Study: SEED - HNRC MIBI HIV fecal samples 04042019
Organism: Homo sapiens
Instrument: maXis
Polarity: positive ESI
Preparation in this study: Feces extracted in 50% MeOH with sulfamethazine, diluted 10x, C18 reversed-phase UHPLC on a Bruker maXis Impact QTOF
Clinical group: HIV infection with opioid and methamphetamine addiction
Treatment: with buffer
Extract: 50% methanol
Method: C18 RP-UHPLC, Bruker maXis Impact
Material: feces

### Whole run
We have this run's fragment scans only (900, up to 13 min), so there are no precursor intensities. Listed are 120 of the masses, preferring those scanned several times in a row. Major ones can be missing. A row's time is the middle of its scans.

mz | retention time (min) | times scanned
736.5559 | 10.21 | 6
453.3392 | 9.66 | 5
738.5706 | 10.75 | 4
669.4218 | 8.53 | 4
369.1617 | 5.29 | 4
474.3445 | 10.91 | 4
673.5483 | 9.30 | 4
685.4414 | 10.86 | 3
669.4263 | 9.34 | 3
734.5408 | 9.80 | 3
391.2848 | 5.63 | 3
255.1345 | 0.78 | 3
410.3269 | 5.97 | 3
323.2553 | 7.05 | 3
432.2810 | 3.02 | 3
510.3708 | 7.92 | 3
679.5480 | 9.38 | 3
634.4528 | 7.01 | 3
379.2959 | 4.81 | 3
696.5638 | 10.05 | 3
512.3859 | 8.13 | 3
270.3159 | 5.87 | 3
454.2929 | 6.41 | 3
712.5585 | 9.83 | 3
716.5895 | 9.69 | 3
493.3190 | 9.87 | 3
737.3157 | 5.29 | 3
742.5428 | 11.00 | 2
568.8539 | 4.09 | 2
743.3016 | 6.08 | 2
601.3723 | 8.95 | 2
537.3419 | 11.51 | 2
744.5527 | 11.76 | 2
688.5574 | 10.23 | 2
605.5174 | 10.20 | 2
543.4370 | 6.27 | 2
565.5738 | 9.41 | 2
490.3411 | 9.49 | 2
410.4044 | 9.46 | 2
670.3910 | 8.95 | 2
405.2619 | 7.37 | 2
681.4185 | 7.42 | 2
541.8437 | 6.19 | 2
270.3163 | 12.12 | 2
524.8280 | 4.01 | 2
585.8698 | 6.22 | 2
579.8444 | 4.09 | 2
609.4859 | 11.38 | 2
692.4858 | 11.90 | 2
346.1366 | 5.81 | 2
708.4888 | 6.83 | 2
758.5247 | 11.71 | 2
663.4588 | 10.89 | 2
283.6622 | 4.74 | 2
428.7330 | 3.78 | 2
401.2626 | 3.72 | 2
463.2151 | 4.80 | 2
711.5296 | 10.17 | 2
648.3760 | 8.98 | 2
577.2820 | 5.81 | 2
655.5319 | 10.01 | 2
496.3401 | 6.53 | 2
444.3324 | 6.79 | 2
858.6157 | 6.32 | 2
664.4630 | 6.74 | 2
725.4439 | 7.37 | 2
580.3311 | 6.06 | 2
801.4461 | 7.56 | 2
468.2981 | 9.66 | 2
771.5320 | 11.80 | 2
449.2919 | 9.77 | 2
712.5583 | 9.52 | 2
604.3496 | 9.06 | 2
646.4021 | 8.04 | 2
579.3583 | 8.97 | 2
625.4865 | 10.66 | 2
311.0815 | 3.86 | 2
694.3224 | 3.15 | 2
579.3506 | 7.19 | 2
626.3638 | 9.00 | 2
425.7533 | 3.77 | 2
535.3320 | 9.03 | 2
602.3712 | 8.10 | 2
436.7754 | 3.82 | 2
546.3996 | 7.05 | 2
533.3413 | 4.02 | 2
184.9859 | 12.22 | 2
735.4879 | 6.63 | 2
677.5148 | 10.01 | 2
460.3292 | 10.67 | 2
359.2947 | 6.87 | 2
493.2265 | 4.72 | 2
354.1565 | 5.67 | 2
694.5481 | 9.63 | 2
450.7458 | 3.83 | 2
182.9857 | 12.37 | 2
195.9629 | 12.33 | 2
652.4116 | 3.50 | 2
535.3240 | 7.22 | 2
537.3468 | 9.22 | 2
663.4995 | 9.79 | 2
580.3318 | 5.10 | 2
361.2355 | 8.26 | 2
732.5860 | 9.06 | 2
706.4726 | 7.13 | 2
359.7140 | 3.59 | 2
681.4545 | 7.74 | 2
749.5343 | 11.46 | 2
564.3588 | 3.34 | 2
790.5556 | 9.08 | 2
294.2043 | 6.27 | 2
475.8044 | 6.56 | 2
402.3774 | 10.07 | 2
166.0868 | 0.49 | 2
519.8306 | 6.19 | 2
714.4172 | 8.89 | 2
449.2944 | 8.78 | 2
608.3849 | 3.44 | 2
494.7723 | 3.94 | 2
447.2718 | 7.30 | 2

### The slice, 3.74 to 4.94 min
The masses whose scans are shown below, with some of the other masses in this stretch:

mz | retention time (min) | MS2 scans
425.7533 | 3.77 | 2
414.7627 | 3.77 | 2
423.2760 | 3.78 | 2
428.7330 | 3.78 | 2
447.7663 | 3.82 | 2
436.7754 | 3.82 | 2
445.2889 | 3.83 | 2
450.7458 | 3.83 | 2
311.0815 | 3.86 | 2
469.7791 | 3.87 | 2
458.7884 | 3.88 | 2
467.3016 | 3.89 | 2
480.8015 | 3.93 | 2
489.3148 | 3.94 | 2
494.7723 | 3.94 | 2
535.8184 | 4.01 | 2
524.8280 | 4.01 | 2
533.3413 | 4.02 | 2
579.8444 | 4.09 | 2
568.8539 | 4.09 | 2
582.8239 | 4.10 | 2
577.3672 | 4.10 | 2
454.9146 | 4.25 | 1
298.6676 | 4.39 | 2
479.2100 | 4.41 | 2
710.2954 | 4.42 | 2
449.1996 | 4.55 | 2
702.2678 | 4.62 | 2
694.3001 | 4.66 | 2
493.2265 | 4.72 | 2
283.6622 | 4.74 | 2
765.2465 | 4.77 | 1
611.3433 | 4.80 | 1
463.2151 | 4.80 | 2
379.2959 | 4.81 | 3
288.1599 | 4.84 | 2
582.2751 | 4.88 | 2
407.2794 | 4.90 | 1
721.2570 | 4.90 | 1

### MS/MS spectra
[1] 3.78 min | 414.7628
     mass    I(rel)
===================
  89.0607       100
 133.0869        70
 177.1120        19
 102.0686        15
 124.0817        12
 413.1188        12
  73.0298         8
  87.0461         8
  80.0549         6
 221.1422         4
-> Fragments with one fitting formula: 133.0869 C6H13O3+, 89.0607 C4H9O2+.

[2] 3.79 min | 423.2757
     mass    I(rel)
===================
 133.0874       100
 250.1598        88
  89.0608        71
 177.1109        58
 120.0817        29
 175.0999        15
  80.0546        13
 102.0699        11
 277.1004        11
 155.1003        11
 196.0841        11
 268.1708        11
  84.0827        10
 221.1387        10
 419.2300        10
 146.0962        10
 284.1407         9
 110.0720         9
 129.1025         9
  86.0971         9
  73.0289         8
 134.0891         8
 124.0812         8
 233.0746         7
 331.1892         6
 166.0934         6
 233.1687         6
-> Ion formula probably C25H35N4O2+. This ion alone may not settle the call.

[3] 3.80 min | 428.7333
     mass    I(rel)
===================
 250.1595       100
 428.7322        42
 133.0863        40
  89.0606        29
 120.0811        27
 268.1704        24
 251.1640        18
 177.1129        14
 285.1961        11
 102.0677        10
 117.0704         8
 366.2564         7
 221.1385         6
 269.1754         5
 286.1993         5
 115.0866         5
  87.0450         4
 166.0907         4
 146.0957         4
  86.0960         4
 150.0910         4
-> Fragments with one fitting formula: 120.0811 C8H10N+, 117.0704 C9H9+, 89.0606 C4H9O2+.

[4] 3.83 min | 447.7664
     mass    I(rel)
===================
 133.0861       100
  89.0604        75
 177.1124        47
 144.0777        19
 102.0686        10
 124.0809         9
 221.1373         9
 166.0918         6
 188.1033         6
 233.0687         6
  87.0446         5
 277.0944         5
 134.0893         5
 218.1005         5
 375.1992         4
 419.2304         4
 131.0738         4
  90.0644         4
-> Fragments with one fitting formula: 89.0604 C4H9O2+, 87.0446 C4H7O2+.

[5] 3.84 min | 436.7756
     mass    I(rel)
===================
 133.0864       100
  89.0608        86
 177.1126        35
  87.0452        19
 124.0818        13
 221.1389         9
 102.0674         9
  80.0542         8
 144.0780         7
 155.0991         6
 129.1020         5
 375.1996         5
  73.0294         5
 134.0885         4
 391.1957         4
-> Fragments with one fitting formula: 89.0608 C4H9O2+, 87.0452 C4H7O2+, 73.0294 C3H5O2+.

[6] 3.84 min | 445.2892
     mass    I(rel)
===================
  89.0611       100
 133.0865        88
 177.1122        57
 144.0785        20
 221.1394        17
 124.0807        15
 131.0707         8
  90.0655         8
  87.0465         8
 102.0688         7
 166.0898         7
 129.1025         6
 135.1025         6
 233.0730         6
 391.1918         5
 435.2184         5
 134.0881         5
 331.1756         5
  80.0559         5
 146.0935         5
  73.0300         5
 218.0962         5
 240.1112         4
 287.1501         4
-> Fragments with one fitting formula: 135.1025 C6H15O3+, 133.0865 C6H13O3+.

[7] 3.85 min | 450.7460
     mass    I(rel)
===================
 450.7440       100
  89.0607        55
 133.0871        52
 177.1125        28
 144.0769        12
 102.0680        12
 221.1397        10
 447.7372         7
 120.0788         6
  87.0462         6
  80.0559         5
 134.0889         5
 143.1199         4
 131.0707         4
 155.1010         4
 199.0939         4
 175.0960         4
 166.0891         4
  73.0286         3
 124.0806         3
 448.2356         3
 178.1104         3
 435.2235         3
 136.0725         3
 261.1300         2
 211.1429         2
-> Fragments with one fitting formula: 144.0769 C5H10N3O2+, 133.0871 C6H13O3+, 89.0607 C4H9O2+, 73.0286 C3H5O2+.

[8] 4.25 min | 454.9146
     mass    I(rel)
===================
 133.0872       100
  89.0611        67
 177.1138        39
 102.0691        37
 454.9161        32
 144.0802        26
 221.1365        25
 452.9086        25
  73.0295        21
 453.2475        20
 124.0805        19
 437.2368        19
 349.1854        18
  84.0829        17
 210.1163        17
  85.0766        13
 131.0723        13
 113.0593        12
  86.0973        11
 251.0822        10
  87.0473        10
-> Fragments with one fitting formula: 133.0872 C6H13O3+, 86.0973 C5H12N+, 85.0766 C4H9N2+, 73.0295 C3H5O2+.

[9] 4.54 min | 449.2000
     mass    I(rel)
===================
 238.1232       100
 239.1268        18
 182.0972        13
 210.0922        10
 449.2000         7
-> [M+H]+ of C27H29ClN2O2, probably NC(=O)C(CCN1CCC(O)(c2ccc(Cl)cc2)CC1)(c1ccccc1)c1ccccc1. Class: Benzene and substituted derivatives.
Chance of each structure for C27H29ClN2O2 [M+H]+: NC(=O)C(CCN1CCC(O)(c2ccc(Cl)cc2)CC1)(c1ccccc1)c1ccccc1: 79%; other: 21%
Peak formulas, by exact mass: 182.0972 = C13H12N+; 210.0922 = C14H12NO+ from *C(C(N)=O)(c1ccccc1)c1ccccc1; 238.1232 = C16H16NO+ from *CCC(C(N)=O)(c1ccccc1)c1ccccc1; 449.2000 = C27H30ClN2O2+ precursor

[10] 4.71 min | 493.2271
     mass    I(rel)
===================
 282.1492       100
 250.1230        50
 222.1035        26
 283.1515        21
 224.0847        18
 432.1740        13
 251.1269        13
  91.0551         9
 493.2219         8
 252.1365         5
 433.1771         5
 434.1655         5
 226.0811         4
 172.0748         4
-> Ion formula probably C29H34ClN2O3+.
Peak formulas, by exact mass: 91.0551 = C7H7+; 224.0847 = C12H15ClNO+; 250.1230 = C17H16NO+; 252.1365 = C11H23ClNO3+; 282.1492 = C18H20NO2+; 432.1740 = C27H27ClNO2+; 493.2219 = C29H34ClN2O3+ precursor

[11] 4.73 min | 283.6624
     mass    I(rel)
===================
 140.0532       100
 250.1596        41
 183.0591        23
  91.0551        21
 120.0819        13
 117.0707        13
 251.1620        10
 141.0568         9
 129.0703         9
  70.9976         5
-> Unknown.

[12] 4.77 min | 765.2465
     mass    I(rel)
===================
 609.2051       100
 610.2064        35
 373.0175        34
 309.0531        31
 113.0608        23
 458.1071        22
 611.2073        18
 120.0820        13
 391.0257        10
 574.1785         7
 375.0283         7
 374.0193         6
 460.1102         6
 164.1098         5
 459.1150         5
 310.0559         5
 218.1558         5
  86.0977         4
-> Fragments with one fitting formula: 120.0820 C8H10N+, 113.0608 C6H9O2+.

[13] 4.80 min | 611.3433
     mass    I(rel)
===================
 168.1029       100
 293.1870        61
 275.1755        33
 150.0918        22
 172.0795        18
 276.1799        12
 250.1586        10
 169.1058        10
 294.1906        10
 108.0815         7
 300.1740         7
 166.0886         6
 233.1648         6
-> Ion formula probably C33H47N4O7+. Class: Tetrapyrroles and derivatives.
Peak formulas, by exact mass: 108.0815 = C7H10N+; 150.0918 = C9H12NO+; 168.1029 = C9H14NO2+; 233.1648 = C14H21N2O+; 250.1586 = C15H22O3+•; 275.1755 = C16H23N2O2+; 293.1870 = C16H25N2O3+

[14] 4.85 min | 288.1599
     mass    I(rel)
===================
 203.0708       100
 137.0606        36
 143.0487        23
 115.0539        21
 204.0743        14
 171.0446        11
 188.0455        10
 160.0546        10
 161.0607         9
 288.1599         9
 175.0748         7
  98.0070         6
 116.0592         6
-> Ion formula probably C17H22NO3+. This spectrum alone may not be enough to confirm it.
Peak formulas, by exact mass: 115.0539 = C9H7+; 137.0606 = C8H9O2+; 161.0607 = C10H9O2+; 171.0446 = C11H7O2+; 203.0708 = C12H11O3+; 288.1599 = C17H22NO3+ precursor

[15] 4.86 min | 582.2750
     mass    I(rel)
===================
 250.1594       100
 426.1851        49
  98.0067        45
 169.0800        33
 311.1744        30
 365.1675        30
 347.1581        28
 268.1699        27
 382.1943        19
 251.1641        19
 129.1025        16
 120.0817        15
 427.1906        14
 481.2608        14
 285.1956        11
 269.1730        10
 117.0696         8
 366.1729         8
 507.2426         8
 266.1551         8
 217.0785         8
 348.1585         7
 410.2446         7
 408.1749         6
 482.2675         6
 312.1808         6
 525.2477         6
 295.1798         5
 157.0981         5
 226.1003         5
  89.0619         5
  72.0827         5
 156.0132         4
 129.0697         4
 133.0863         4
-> [M+H]+ of C30H39N5O5S; best candidate, uncertain: CNC(=O)NC(C(=O)NC(Cc1ccccc1)CC(O)C(Cc1ccccc1)NC(=O)OCc1cncs1)C(C)C. Class: Carboxylic acids and derivatives.
Chance of each structure for C30H39N5O5S [M+H]+: CNC(=O)NC(C(=O)NC(Cc1ccccc1)CC(O)C(Cc1ccccc1)NC(=O)OCc1cncs1)C(C)C: 65%; other: 35%
Peak formulas, by exact mass: 98.0067 = C4H4NS+; 117.0696 = C9H9+; 120.0817 = C8H10N+; 129.0697 = C10H9+; 129.1025 = C6H13N2O+; 157.0981 = C7H13N2O2+; 169.0800 = C8H13N2S+; 295.1798 = C11H27N4O3S+; 347.1581 = C22H23N2S+; 408.1749 = C23H26N3O2S+; 426.1851 = C23H28N3O3S+; 481.2608 = C30H33N4O2+; 482.2675 = C27H36N3O5+; 507.2426 = C28H35N4O3S+

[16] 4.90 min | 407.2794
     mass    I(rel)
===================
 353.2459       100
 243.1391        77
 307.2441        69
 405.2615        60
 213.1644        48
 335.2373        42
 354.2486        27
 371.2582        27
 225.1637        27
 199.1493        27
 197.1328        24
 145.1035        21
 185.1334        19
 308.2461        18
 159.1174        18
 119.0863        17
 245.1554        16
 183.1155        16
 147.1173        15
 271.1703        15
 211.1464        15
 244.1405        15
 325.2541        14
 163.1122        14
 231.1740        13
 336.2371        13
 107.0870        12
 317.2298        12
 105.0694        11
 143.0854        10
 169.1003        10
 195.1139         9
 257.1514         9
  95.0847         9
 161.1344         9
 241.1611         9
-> [M+H]+ of C24H38O5, probably 3-alpha-7-beta-12-keto, CC(CCC(=O)O)C1CCC2C3C(O)CC4CC(O)CCC4(C)C3CC(=O)C12C.

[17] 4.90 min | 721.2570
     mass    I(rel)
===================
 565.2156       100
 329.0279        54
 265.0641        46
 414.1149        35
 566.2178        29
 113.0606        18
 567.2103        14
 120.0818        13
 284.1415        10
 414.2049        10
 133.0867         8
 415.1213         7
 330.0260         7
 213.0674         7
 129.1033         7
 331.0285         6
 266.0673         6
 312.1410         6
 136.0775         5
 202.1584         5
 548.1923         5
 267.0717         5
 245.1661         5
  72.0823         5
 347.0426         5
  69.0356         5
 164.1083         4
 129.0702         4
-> Fragments with one fitting formula: 133.0867 C6H13O3+, 129.1033 C6H13N2O+, 120.0818 C8H10N+, 113.0606 C6H9O2+.

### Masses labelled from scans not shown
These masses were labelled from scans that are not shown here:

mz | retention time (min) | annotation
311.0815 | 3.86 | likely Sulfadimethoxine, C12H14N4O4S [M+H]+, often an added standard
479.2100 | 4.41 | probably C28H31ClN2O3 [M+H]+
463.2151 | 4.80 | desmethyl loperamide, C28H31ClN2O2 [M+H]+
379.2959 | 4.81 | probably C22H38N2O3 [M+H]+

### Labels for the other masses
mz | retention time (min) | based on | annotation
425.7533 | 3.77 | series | likely an ethoxylated polymer, one of a series with steps of C2H4O
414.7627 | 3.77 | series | likely an ethoxylated polymer, one of a series with steps of C2H4O
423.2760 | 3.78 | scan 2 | tentatively C25H35N4O2+
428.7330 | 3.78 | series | likely an ethoxylated polymer, one of a series with steps of C2H4O
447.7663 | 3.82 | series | likely an ethoxylated polymer, one of a series with steps of C2H4O
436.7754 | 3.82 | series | likely an ethoxylated polymer, one of a series with steps of C2H4O
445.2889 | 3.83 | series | likely an ethoxylated polymer, one of a series with steps of C2H4O
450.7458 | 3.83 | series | likely an ethoxylated polymer, one of a series with steps of C2H4O
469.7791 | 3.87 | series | likely an ethoxylated polymer, one of a series with steps of C2H4O
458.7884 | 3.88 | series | likely an ethoxylated polymer, one of a series with steps of C2H4O
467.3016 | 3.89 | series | likely an ethoxylated polymer, one of a series with steps of C2H4O
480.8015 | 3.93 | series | likely an ethoxylated polymer, one of a series with steps of C2H4O
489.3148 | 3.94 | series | likely an ethoxylated polymer, one of a series with steps of C2H4O
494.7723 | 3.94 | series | likely an ethoxylated polymer, one of a series with steps of C2H4O
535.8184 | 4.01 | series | likely an ethoxylated polymer, one of a series with steps of C2H4O
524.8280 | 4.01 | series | likely an ethoxylated polymer, one of a series with steps of C2H4O
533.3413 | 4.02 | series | likely an ethoxylated polymer, one of a series with steps of C2H4O
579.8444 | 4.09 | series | likely an ethoxylated polymer, one of a series with steps of C2H4O
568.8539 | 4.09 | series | likely an ethoxylated polymer, one of a series with steps of C2H4O
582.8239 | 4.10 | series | likely an ethoxylated polymer, one of a series with steps of C2H4O
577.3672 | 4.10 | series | likely an ethoxylated polymer, one of a series with steps of C2H4O
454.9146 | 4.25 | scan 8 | unassigned
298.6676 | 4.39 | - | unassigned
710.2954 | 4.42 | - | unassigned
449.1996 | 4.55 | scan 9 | likely NC(=O)C(CCN1CCC(O)(c2ccc(Cl)cc2)CC1)(c1ccccc1)c1ccccc1, C27H29ClN2O2 [M+H]+
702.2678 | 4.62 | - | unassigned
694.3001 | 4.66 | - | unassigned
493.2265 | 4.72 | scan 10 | tentatively C29H34ClN2O3+
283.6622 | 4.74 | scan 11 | unassigned
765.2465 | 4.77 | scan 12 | unassigned
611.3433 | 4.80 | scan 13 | tentatively C33H47N4O7+
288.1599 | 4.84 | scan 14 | tentatively C17H22NO3+
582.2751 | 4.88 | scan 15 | tentatively CNC(=O)NC(C(=O)NC(Cc1ccccc1)CC(O)C(Cc1ccccc1)NC(=O)OCc1cncs1)C(C)C, C30H39N5O5S [M+H]+
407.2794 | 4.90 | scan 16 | likely 3-alpha-7-beta-12-keto, C24H38O5 [M+H]+
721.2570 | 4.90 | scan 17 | unassigned